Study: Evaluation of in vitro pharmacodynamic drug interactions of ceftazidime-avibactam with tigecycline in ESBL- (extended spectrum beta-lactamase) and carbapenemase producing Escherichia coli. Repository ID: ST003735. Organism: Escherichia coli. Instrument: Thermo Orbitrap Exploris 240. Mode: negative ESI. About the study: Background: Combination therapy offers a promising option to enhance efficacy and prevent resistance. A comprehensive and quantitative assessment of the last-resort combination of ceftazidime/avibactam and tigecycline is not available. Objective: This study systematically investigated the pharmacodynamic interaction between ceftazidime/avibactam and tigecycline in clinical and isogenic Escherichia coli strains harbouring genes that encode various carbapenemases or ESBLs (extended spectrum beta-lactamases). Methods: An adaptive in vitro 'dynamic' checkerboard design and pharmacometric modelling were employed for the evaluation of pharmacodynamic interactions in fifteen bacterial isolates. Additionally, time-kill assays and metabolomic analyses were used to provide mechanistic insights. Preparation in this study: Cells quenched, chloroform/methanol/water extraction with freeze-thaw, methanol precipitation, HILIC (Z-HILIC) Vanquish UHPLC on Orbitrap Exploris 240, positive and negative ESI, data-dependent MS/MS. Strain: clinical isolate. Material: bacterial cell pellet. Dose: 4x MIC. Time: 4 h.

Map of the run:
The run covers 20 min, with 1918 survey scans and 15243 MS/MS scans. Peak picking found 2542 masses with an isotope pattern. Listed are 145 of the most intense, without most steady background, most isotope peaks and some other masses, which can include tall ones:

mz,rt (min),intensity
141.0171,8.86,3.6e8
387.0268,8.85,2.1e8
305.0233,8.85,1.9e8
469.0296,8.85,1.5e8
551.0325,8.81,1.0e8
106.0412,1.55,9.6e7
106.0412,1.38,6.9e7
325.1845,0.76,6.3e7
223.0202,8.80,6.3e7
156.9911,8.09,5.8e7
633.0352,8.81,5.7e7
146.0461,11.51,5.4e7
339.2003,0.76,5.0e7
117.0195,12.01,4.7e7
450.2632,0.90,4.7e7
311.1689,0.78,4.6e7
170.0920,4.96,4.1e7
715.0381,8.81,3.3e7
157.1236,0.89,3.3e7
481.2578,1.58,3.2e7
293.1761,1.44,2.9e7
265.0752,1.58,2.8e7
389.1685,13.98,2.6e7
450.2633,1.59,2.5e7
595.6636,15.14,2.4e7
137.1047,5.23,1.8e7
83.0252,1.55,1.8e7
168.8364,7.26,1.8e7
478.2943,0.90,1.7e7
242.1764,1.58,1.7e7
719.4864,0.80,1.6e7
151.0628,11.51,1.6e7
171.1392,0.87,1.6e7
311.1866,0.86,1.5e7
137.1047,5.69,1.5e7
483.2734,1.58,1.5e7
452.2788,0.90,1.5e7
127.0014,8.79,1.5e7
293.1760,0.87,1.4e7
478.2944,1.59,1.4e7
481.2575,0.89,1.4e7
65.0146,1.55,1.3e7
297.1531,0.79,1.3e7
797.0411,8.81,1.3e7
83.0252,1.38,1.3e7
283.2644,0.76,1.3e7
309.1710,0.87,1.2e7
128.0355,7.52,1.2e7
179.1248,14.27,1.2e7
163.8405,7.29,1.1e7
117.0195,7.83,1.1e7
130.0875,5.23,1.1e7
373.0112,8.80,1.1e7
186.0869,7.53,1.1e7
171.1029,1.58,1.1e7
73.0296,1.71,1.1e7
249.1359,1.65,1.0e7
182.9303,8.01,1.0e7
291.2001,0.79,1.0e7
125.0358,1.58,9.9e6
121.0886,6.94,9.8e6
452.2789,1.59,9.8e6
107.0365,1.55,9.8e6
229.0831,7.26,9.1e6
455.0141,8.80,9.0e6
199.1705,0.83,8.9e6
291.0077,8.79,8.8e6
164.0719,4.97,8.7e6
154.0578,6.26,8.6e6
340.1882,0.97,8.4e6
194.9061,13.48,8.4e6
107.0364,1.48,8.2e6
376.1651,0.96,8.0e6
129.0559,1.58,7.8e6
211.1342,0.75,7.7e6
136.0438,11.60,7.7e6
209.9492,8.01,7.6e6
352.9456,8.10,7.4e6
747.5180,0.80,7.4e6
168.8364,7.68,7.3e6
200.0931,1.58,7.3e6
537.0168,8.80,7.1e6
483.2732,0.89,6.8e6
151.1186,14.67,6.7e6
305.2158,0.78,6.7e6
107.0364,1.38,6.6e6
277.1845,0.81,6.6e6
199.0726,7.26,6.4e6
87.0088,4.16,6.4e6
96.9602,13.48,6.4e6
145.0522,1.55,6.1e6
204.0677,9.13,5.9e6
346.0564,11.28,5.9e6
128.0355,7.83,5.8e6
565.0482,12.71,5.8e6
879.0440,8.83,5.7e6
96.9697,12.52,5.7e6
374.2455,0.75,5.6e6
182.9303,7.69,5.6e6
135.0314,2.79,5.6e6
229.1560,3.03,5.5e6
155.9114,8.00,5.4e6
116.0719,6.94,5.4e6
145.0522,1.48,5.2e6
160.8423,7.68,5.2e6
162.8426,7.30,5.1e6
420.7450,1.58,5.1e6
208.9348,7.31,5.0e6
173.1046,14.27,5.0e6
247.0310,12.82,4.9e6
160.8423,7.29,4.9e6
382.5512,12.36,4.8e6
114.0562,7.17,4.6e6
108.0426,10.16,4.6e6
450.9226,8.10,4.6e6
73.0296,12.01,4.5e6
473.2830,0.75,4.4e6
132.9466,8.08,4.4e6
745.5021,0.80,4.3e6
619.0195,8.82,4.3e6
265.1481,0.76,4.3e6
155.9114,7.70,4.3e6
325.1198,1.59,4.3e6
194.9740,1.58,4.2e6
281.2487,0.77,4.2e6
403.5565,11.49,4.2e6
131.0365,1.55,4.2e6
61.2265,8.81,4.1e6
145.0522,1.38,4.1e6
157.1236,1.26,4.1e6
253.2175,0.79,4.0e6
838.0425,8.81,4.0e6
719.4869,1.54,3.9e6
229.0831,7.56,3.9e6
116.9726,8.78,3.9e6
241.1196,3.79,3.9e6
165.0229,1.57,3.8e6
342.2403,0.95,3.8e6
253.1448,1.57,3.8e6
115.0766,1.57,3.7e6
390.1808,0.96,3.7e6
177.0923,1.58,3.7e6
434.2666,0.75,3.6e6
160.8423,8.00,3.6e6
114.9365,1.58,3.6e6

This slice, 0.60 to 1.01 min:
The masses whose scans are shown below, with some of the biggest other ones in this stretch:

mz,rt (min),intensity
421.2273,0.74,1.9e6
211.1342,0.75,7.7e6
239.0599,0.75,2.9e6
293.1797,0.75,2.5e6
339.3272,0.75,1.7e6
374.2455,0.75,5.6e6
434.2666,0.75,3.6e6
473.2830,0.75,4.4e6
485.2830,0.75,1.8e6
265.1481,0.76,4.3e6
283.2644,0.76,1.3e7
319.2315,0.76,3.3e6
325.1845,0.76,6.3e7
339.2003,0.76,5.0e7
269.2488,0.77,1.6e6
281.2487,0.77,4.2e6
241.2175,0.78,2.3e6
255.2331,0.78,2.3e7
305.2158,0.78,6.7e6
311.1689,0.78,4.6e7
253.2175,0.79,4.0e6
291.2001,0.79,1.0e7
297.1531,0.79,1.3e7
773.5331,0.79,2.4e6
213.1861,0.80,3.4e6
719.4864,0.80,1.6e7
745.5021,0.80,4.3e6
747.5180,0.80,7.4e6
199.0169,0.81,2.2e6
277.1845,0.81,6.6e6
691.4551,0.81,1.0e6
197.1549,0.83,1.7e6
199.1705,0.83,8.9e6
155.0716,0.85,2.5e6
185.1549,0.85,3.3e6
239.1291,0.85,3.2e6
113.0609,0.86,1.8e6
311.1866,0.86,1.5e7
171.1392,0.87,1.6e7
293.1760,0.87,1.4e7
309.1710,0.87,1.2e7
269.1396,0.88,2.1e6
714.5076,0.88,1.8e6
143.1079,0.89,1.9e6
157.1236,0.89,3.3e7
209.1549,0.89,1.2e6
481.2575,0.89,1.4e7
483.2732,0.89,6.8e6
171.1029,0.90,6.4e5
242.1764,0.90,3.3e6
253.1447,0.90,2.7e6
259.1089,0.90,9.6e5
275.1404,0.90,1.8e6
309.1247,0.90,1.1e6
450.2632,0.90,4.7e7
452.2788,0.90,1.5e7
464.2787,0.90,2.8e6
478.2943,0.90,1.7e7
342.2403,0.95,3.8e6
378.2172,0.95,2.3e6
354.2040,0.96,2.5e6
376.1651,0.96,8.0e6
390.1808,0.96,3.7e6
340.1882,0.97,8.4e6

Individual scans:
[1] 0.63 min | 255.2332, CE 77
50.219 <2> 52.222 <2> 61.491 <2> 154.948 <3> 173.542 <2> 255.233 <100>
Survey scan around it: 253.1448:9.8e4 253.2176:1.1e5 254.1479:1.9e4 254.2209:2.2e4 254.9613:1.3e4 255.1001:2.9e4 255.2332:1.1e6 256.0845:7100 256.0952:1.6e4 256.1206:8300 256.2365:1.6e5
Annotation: Composition C16H31O2-; not identified further. This scan alone may not settle the call.

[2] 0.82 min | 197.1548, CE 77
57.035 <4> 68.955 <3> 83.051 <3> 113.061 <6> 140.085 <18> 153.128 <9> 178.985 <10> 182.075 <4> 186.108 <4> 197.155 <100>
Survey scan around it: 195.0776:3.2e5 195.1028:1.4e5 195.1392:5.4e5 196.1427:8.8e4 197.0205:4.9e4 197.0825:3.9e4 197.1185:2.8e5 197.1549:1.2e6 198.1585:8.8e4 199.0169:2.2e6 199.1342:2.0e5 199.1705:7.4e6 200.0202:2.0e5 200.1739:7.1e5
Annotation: C12H21O2-; most likely C12H22O2 as [M-H]-. No structure assigned.
Fragment ions:
- 197.155 = C12H21O2- precursor
- 153.128 = C10H17O-
- 113.061 = C6H9O2-
- 83.051 = C5H7O-
- 57.035 = C3H5O-

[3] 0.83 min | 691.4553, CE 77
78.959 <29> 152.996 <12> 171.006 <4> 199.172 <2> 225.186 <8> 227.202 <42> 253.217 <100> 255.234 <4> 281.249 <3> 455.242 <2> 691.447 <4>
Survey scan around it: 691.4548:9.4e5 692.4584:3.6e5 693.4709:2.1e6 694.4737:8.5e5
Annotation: Level 3: PG 14:0_16:1 | C36H69O10P | [M-H]-. Double-bond positions are not determined.
Fragment ions:
- 253.217 = C16H29O2-
- 227.202 = C14H27O2-
- 225.186 = C14H25O2-
- 152.996 = C3H6O5P-
- 78.959 = O3P-

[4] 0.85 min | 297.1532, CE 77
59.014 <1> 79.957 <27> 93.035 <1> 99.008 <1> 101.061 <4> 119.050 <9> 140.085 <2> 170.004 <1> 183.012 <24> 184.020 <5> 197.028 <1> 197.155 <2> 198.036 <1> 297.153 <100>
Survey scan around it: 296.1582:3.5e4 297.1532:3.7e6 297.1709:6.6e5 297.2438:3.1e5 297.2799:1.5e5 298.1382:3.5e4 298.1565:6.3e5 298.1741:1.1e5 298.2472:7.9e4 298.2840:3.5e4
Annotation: Composition C16H25O3S-; not identified further. Class: Benzene and substituted derivatives. May be an in-source fragment.
Fragment ions:
- 297.153 = C16H25O3S- precursor
- 197.155 = C12H21O2-
- 197.028 = C9H9O3S-
- 184.020 = C8H8O3S-•
- 183.012 = C8H7O3S-
- 119.050 = C8H7O-
- 101.061 = C5H9O2-
- 93.035 = C6H5O-

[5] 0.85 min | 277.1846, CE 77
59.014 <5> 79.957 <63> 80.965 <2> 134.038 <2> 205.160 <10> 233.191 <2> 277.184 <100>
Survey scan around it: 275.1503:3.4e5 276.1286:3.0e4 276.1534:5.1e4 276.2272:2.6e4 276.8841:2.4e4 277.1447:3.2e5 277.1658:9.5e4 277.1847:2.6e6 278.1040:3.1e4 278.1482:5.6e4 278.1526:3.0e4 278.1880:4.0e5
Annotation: C14H29O3S-; most likely C14H30O3S as [M-H]-. No structure assigned. Class: Organic sulfonic acids and derivatives.
Ranked candidates for C14H30O3S [M-H]-:
- tetradecane-1-sulfonic acid, CCCCCCCCCCCCCCS(=O)(=O)O (46%)
- tetradecane-6-sulfonic acid, CCCCCCCCC(CCCCC)S(=O)(=O)O (3%)
- tetradecane-5-sulfonic acid, CCCCCCCCCC(CCCC)S(=O)(=O)O (3%)
- none of these (48%)
Fragment ions:
- 277.184 = C14H29O3S- precursor
- 205.160 = C14H21O-
- 59.014 = C2H3O2-

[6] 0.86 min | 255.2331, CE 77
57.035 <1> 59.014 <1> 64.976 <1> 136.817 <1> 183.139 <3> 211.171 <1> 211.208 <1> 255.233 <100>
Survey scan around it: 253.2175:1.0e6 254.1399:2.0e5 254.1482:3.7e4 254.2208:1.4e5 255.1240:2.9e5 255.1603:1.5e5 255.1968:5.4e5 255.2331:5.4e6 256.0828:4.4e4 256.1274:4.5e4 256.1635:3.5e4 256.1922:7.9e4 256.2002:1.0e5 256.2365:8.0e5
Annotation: Composition C16H31O2-; not identified further. May be an in-source fragment.
Fragment ions:
- 255.233 = C16H31O2- precursor
- 211.208 = C14H27O-
- 211.171 = C13H23O2-
- 183.139 = C11H19O2-
- 59.014 = C2H3O2-
- 57.035 = C3H5O-

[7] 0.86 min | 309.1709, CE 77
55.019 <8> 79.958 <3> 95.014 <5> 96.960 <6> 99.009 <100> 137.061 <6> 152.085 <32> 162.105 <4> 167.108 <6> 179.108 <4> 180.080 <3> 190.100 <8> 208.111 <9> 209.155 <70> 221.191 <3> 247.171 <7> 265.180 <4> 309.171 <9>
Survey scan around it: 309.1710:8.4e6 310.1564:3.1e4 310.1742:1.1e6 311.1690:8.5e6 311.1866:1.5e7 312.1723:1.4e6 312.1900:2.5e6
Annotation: Composition C17H25O5-; not identified further.
Fragment ions:
- 309.171 = C17H25O5- precursor
- 247.171 = C16H23O2-
- 209.155 = C13H21O2-
- 167.108 = C10H15O2-
- 152.085 = C9H12O2-•
- 137.061 = C8H9O2-
- 99.009 = C4H3O3-
- 95.014 = C5H3O2-
- 55.019 = C3H3O-

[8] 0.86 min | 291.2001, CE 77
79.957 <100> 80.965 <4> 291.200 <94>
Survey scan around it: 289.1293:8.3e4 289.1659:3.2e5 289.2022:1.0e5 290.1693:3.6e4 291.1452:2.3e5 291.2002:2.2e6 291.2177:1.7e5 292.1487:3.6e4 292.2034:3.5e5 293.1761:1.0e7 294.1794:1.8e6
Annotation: C15H31O3S-; most likely C15H32O3S as [M-H]-. No structure assigned. Class: Organic sulfonic acids and derivatives.
Ranked candidates for C15H32O3S [M-H]-:
- pentadecane-1-sulfonic acid, CCCCCCCCCCCCCCCS(=O)(=O)O (29%)
- none of these (71%)

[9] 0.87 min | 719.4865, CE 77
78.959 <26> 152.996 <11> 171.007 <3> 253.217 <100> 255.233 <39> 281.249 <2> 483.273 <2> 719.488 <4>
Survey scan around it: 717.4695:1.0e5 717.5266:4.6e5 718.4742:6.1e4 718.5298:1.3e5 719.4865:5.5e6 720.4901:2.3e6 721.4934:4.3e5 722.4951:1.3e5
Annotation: The fragments point to phosphatidylglycerol (or its isomer BMP): PG 16:0_16:1, C38H73O10P, [M-H]-.
Fragment ions:
- 719.488 = C38H72O10P- precursor
- 255.233 = C16H31O2-
- 253.217 = C16H29O2-
- 152.996 = C3H6O5P-
- 78.959 = O3P-

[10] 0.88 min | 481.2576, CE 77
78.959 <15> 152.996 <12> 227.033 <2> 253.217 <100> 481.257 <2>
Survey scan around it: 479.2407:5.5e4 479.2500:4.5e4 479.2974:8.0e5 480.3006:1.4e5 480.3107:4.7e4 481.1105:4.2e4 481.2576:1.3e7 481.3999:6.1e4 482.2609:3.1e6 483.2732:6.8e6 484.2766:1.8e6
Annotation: [M-H]- of LPG 16:1, C22H43O9P (rule-based lipid annotation).
Fragment ions:
- 481.257 = C22H42O9P- precursor
- 253.217 = C16H29O2-
- 152.996 = C3H6O5P-
- 78.959 = O3P-

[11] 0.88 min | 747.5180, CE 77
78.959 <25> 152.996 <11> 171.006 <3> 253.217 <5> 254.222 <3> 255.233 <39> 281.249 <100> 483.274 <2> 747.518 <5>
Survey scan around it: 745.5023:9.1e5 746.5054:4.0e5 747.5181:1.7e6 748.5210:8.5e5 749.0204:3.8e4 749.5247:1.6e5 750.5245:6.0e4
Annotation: PG 16:0_18:1, C40H77O10P, [M-H]-; phosphatidylglycerol (or its isomer BMP) by its class-specific fragments. Double-bond positions are not determined.
Fragment ions:
- 747.518 = C40H76O10P- precursor
- 281.249 = C18H33O2-
- 255.233 = C16H31O2-
- 253.217 = C16H29O2-
- 152.996 = C3H6O5P-
- 78.959 = O3P-

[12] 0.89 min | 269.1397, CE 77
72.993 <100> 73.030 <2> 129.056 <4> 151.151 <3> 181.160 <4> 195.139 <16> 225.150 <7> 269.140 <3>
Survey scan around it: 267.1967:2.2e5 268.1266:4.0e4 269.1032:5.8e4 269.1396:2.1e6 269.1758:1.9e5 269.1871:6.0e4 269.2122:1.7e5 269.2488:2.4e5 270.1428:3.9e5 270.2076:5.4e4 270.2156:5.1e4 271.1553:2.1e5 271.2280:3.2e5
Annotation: [M-H]- of C14H22O5; best candidate, uncertain: O=C(O)C(O)C(C(=O)O)C12CCCCC1CCCC2.
Ranked candidates for C14H22O5 [M-H]-:
- O=C(O)C(O)C(C(=O)O)C12CCCCC1CCCC2 (51%)
- O=C(O)C(O)C(C(=O)O)C1CCCC2CCCCC21 (5%)
- none of these (44%)
Fragment ions:
- 269.140 = C14H21O5- precursor
- 225.150 = C13H21O3-
- 195.139 = C12H19O2-
- 72.993 = C2HO3-

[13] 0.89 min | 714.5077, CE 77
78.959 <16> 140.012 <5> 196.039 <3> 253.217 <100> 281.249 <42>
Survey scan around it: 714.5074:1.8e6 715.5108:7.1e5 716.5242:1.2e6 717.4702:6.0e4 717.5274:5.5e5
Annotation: [M-H]- of PE 16:1_18:1, C39H74NO8P (rule-based lipid annotation).
Fragment ions:
- 281.249 = C18H33O2-
- 253.217 = C16H29O2-
- 140.012 = C2H7NO4P-
- 78.959 = O3P-

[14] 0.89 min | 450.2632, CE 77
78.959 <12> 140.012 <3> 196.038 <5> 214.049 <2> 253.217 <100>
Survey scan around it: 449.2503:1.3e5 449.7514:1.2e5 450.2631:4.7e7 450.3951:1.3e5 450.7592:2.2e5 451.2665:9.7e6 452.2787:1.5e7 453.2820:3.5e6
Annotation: Lipid: LPE 16:1 (C21H42NO7P, [M-H]-).
Fragment ions:
- 253.217 = C16H29O2-
- 196.038 = C5H11NO5P-
- 78.959 = O3P-

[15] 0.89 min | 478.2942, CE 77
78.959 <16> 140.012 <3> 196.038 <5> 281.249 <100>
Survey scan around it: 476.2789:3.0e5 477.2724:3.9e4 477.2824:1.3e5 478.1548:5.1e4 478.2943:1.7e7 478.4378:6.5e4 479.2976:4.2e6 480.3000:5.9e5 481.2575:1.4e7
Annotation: Fragments are those of a lysophosphatidylethanolamine. Mass fits LPE 18:1, C23H46NO7P, as [M-H]-. Double-bond position and branching are not determined.
Fragment ions:
- 281.249 = C18H33O2-
- 196.038 = C5H11NO5P-
- 78.959 = O3P-

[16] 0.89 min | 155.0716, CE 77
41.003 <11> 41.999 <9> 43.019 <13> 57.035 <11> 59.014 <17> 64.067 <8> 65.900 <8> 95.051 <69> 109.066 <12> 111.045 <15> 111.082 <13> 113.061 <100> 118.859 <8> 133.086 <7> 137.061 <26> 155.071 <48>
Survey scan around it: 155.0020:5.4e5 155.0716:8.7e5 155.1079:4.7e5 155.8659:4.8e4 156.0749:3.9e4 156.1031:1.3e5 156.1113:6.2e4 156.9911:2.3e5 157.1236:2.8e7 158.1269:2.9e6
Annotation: Composition C8H11O3-; not identified further.
Fragment ions:
- 155.071 = C8H11O3- precursor
- 137.061 = C8H9O2-
- 113.061 = C6H9O2-
- 111.082 = C7H11O-
- 111.045 = C6H7O2-
- 109.066 = C7H9O-
- 95.051 = C6H7O-
- 59.014 = C2H3O2-
- 57.035 = C3H5O-
- 43.019 = C2H3O-
- 41.003 = C2HO-

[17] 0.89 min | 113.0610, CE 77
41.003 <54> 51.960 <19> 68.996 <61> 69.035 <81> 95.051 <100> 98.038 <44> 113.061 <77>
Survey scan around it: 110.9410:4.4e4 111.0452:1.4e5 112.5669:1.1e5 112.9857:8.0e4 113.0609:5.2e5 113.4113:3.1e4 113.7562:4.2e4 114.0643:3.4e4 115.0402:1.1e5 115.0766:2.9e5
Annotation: C6H9O2-; most likely C6H10O2 as [M-H]-. No structure assigned. Class: Organooxygen compounds.
Ranked candidates for C6H10O2 [M-H]-:
- 2,3-hexanedione, CCCC(=O)C(C)=O (17%)
- 2-hydroxy-2,3,3-trimethylcyclopropan-1-one, CC1(C)C(=O)C1(C)O (6%)
- 3-hydroxy-3-methylpent-4-en-2-one, C=CC(C)(O)C(C)=O (5%)
- 5-hydroxy-3-methylpent-4-en-2-one, CC(=O)C(C)C=CO (4%)
- Hexane-2,5-dione, CC(=O)CCC(C)=O (4%)
- none of these (64%)
Fragment ions:
- 113.061 = C6H9O2- precursor
- 95.051 = C6H7O-
- 69.035 = C4H5O-
- 41.003 = C2HO-

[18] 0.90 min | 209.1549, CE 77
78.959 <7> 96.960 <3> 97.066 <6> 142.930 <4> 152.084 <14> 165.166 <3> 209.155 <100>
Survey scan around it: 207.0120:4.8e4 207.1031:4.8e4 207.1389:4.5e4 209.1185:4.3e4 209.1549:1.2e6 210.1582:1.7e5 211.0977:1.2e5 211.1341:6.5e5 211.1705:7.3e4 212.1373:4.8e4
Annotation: Appears at about the same time as scan 7, whose fragments include this mass, so it may be a piece broken off in the ion source. Without that clue: Composition C13H21O2-; not identified further. May be an in-source fragment.
Fragment ions:
- 209.155 = C13H21O2- precursor
- 165.166 = C12H21-
- 152.084 = C9H12O2-•
- 97.066 = C6H9O-

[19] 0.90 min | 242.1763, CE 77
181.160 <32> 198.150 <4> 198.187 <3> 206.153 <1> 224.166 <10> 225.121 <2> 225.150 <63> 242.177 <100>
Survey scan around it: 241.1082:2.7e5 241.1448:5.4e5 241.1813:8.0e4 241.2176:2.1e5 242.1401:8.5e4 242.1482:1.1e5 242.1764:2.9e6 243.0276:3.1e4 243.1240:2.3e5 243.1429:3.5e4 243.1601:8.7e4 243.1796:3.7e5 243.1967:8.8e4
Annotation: C13H24NO3-; most likely C13H25NO3 as [M-H]-. No structure assigned. Class: Fatty Acyls.
Ranked candidates for C13H25NO3 [M-H]-:
- 13-amino-13-oxotridecanoic acid, NC(=O)CCCCCCCCCCCC(=O)O (in silico) (17%)
- none of these (83%)
Fragment ions:
- 242.177 = C13H24NO3- precursor
- 225.150 = C13H21O3-
- 224.166 = C13H22NO2-
- 198.187 = C12H24NO-
- 198.150 = C11H20NO2-
- 181.160 = C12H21O-

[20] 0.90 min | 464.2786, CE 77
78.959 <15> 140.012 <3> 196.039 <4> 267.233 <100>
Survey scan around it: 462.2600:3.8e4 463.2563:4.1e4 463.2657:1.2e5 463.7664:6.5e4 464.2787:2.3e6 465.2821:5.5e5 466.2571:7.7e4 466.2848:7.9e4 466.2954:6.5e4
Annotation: Level 3: LPE 17:1 | C22H44NO7P | [M-H]-.
Fragment ions:
- 267.233 = C17H31O2-
- 78.959 = O3P-

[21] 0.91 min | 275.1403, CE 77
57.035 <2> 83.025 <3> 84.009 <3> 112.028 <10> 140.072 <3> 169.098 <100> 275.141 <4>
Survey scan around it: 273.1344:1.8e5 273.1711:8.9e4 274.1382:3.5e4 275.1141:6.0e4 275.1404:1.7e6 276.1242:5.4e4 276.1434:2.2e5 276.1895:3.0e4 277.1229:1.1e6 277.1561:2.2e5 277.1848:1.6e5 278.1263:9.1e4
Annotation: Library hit: Cyclo(Tyr-Leu); C15H20N2O3; [M-H]-; CC(C)CC1NC(=O)C(Cc2ccc(O)cc2)NC1=O. Regioisomers cannot be ruled out by MS2.
Fragment ions:
- 275.141 = C15H19N2O3- precursor
- 169.098 = C8H13N2O2-
- 140.072 = C7H10NO2-
- 112.028 = C4H4N2O2-•
- 84.009 = C3H2NO2-
- 83.025 = C3H3N2O-

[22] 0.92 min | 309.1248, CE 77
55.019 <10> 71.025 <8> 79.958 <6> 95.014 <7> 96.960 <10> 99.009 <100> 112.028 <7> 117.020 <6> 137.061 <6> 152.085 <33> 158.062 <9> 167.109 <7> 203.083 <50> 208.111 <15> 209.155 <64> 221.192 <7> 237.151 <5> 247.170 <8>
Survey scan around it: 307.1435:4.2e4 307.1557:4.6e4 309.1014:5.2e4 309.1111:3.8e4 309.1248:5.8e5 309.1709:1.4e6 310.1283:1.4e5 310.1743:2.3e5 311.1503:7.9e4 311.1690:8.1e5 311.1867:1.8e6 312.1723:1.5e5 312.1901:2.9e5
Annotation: C18H17N2O3-; most likely C18H18N2O3 as [M-H]-. No structure assigned. The spectrum may be mixed.
Ranked candidates for C18H18N2O3 [M-H]-:
- O=C(O)CCC(=O)NN1c2ccccc2CCc2ccccc21 (15%)
- cyclo(L-Tyr-Phe), O=C1NC(Cc2ccc(O)cc2)C(=O)NC1Cc1ccccc1 (7%)
- 1-benzyl-3-[(4-hydroxyphenyl)methyl]piperazine-2,5-dione, O=C1CN(Cc2ccccc2)C(=O)C(Cc2ccc(O)cc2)N1 (7%)
- 4-[(9-ethylcarbazol-3-yl)amino]-4-oxobutanoic acid, CCn1c2ccccc2c2cc(NC(=O)CCC(=O)O)ccc21 (5%)
- O=C(O)C1CC(=O)N(c2ccc(CCc3ccccn3)cc2)C1 (3%)
- none of these (63%)
Fragment ions:
- 203.083 = C11H11N2O2-
- 158.062 = C10H8NO-
- 152.085 = C9H12O2-•
- 137.061 = C8H9O2-
- 99.009 = C4H3O3-
- 95.014 = C5H3O2-
- 71.025 = C2H3N2O-
- 55.019 = C3H3O-

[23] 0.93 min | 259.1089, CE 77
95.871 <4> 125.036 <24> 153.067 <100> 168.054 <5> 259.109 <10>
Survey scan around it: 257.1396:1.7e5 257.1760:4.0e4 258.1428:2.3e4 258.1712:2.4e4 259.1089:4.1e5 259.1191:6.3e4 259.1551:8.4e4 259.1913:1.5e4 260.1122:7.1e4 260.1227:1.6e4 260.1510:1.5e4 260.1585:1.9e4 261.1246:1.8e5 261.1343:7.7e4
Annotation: Tentatively cyclo(tyrosyl-prolyl), O=C1NC(Cc2ccc(O)cc2)C(=O)N2CCCC12 or a related isomer (C14H16N2O3, [M-H]-). Class: Carboxylic acids and derivatives.
Fragment ions:
- 259.109 = C14H15N2O3- precursor
- 153.067 = C7H9N2O2-
- 125.036 = C5H5N2O2-

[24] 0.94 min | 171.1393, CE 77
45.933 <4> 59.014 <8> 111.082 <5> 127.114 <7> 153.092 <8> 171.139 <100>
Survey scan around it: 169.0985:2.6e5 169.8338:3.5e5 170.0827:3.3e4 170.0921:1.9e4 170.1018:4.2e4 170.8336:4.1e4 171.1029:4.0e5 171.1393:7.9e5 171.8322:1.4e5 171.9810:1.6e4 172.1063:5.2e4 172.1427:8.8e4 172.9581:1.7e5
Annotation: C10H19O2-; most likely C10H20O2 as [M-H]-. No structure assigned.
Ranked candidates for C10H20O2 [M-H]-:
- Capric acid, CCCCCCCCCC(=O)O (17%)
- none of these (83%)
Fragment ions:
- 171.139 = C10H19O2- precursor
- 127.114 = C8H15O-
- 111.082 = C7H11O-
- 59.014 = C2H3O2-

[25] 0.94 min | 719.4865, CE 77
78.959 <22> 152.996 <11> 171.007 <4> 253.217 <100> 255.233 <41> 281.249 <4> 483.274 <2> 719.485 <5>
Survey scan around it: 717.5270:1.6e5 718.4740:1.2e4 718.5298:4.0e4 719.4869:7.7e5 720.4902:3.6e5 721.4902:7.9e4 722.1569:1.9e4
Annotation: Fragments are those of a phosphatidylglycerol (or its isomer BMP). Mass fits PG 16:0_16:1, C38H73O10P, as [M-H]-. Chain lengths come from the fragments; sn-positions and double-bond positions are open.
Fragment ions:
- 719.485 = C38H72O10P- precursor
- 255.233 = C16H31O2-
- 253.217 = C16H29O2-
- 152.996 = C3H6O5P-
- 78.959 = O3P-

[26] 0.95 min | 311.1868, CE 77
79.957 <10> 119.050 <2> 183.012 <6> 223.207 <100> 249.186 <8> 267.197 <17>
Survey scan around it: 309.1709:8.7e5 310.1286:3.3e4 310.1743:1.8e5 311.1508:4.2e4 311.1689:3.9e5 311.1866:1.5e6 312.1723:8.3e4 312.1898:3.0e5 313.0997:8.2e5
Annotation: C17H27O5-; most likely C17H28O5 as [M-H]-. No structure assigned.
Ranked candidates for C17H28O5 [M-H]-:
- 11-(2-hydroxy-3,4-dimethyl-5-oxofuran-2-yl)undecanoic acid, CC1=C(C)C(O)(CCCCCCCCCCC(=O)O)OC1=O (30%)
- COC(C)(C)CCCC(C)CC=C(C(=O)O)C(C)=CC(=O)O (7%)
- none of these (63%)
Fragment ions:
- 267.197 = C16H27O3-
- 249.186 = C16H25O2-
- 223.207 = C15H27O-

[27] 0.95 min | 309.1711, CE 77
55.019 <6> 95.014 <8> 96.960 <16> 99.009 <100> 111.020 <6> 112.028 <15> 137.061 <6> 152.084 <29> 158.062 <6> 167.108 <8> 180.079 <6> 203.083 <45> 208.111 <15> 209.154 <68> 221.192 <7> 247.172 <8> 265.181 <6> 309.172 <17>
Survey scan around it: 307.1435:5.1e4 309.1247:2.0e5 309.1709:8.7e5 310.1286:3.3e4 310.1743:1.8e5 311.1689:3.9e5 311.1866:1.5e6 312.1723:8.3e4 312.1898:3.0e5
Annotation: Composition C17H25O5-; not identified further.
Fragment ions:
- 309.172 = C17H25O5- precursor
- 265.181 = C16H25O3-
- 221.192 = C15H25O-
- 209.154 = C13H21O2-
- 208.111 = C12H16O3-•
- 167.108 = C10H15O2-
- 152.084 = C9H12O2-•
- 137.061 = C8H9O2-
- 99.009 = C4H3O3-
- 95.014 = C5H3O2-
- 55.019 = C3H3O-

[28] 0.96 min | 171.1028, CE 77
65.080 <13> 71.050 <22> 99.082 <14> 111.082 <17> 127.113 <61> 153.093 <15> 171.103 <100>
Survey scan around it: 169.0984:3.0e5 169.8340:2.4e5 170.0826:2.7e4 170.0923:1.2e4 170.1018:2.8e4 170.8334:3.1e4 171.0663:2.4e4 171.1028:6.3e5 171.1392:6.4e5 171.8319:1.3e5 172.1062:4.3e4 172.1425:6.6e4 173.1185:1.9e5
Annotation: Composition C9H15O3-; not identified further.
Fragment ions:
- 171.103 = C9H15O3- precursor
- 153.093 = C9H13O2-
- 127.113 = C8H15O-
- 111.082 = C7H11O-
- 99.082 = C6H11O-
- 71.050 = C4H7O-

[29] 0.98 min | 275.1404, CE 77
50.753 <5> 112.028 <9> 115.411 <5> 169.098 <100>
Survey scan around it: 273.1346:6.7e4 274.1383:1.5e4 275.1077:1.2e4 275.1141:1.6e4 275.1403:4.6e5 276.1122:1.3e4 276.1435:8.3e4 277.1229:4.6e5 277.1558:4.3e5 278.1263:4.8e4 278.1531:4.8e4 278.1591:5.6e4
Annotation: [M-H]- of C15H20N2O3; probably Cyclo(Tyr-Leu), CC(C)CC1NC(=O)C(Cc2ccc(O)cc2)NC1=O or a near isomer. Class: Carboxylic acids and derivatives.
Ranked candidates for C15H20N2O3 [M-H]-:
- Cyclo(Tyr-Leu), CC(C)CC1NC(=O)C(Cc2ccc(O)cc2)NC1=O (44%)
- CCC(C)C1NC(=O)C(Cc2ccc(O)cc2)NC1=O (9%)
- none of these (47%)
Fragment ions:
- 169.098 = C8H13N2O2-

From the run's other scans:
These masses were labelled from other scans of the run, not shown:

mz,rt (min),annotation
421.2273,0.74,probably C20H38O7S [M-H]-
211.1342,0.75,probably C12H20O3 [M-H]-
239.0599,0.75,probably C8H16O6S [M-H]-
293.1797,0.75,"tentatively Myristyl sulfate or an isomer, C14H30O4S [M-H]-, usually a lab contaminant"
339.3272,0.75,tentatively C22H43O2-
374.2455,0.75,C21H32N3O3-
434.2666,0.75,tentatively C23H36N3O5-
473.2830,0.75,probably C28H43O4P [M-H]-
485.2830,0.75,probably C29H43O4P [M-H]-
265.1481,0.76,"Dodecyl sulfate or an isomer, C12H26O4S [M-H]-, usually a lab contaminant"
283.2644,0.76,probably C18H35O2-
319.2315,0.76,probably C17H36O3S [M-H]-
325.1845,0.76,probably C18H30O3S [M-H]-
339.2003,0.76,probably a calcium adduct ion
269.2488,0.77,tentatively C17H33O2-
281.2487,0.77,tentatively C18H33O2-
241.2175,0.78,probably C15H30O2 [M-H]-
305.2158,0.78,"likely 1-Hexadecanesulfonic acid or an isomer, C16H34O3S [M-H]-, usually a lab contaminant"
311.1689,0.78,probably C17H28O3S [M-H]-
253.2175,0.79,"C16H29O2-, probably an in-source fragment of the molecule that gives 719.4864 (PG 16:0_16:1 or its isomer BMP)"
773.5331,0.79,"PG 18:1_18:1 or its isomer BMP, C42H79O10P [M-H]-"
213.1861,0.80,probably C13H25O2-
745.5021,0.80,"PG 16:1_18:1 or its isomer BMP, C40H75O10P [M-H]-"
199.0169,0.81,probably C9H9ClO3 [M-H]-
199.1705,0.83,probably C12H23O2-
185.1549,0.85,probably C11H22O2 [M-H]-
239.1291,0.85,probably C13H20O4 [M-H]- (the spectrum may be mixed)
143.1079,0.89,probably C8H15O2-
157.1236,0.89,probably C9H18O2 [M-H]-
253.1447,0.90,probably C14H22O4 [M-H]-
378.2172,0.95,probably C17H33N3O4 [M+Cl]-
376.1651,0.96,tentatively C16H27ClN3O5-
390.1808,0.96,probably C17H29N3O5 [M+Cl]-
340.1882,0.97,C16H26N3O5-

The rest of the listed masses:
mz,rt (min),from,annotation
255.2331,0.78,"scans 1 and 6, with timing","C16H31O2-, probably an in-source fragment of the molecule that gives 719.4864 (PG 16:0_16:1 or its isomer BMP)"
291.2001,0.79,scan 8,probably C15H32O3S [M-H]-
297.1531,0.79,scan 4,C16H25O3S-
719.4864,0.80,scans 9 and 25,"PG 16:0_16:1 or its isomer BMP, C38H73O10P [M-H]-"
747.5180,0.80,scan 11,"PG 16:0_18:1 or its isomer BMP, C40H77O10P [M-H]-"
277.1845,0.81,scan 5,probably C14H30O3S [M-H]-
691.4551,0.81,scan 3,"PG 14:0_16:1 or its isomer BMP, C36H69O10P [M-H]-"
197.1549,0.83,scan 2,probably C12H22O2 [M-H]-
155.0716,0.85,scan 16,C8H11O3-
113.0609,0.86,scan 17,probably C6H10O2 [M-H]-
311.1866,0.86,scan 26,probably C17H28O5 [M-H]-
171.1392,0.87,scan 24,probably C10H20O2 [M-H]-
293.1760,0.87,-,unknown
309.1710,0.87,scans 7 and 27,C17H25O5-
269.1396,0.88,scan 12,"tentatively O=C(O)C(O)C(C(=O)O)C12CCCCC1CCCC2, C14H22O5 [M-H]-"
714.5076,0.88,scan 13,"PE 16:1_18:1, C39H74NO8P [M-H]-"
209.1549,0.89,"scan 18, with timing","C13H21O2-, probably an in-source fragment of the molecule that gives 309.1710 (C17H25O5-)"
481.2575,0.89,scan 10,"LPG 16:1, C22H43O9P [M-H]-"
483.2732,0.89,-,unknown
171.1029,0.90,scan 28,C9H15O3-
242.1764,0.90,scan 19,probably C13H25NO3 [M-H]-
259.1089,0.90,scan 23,"tentatively cyclo(tyrosyl-prolyl) or an isomer, C14H16N2O3 [M-H]-"
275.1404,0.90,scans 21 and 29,"putatively Cyclo(Tyr-Leu) or an isomer, C15H20N2O3 [M-H]-"
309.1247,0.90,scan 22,probably C18H18N2O3 [M-H]- (the spectrum may be mixed)
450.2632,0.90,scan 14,"LPE 16:1, C21H42NO7P [M-H]-"
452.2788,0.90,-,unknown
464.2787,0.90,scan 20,"LPE 17:1, C22H44NO7P [M-H]-"
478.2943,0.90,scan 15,"LPE 18:1, C23H46NO7P [M-H]-"
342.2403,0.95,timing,probably [M-H]- of the molecule that gives 378.2172 (C17H33N3O4)
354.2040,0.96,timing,probably [M-H]- of the molecule that gives 390.1808 (C17H29N3O5)

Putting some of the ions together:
- At 0.80 min, 3 masses probably come from one molecule, PG 16:0_16:1 or its isomer BMP (C38H73O10P): 719.4864 [M-H]-, 253.2175 fragment and 255.2331 fragment.
- At 0.95 min, 2 masses probably come from one molecule, C17H33N3O4: 378.2172 [M+Cl]- and 342.2403 [M-H]-.
- At 0.96 min, 2 masses probably come from one molecule, C17H29N3O5: 390.1808 [M+Cl]- and 354.2040 [M-H]-.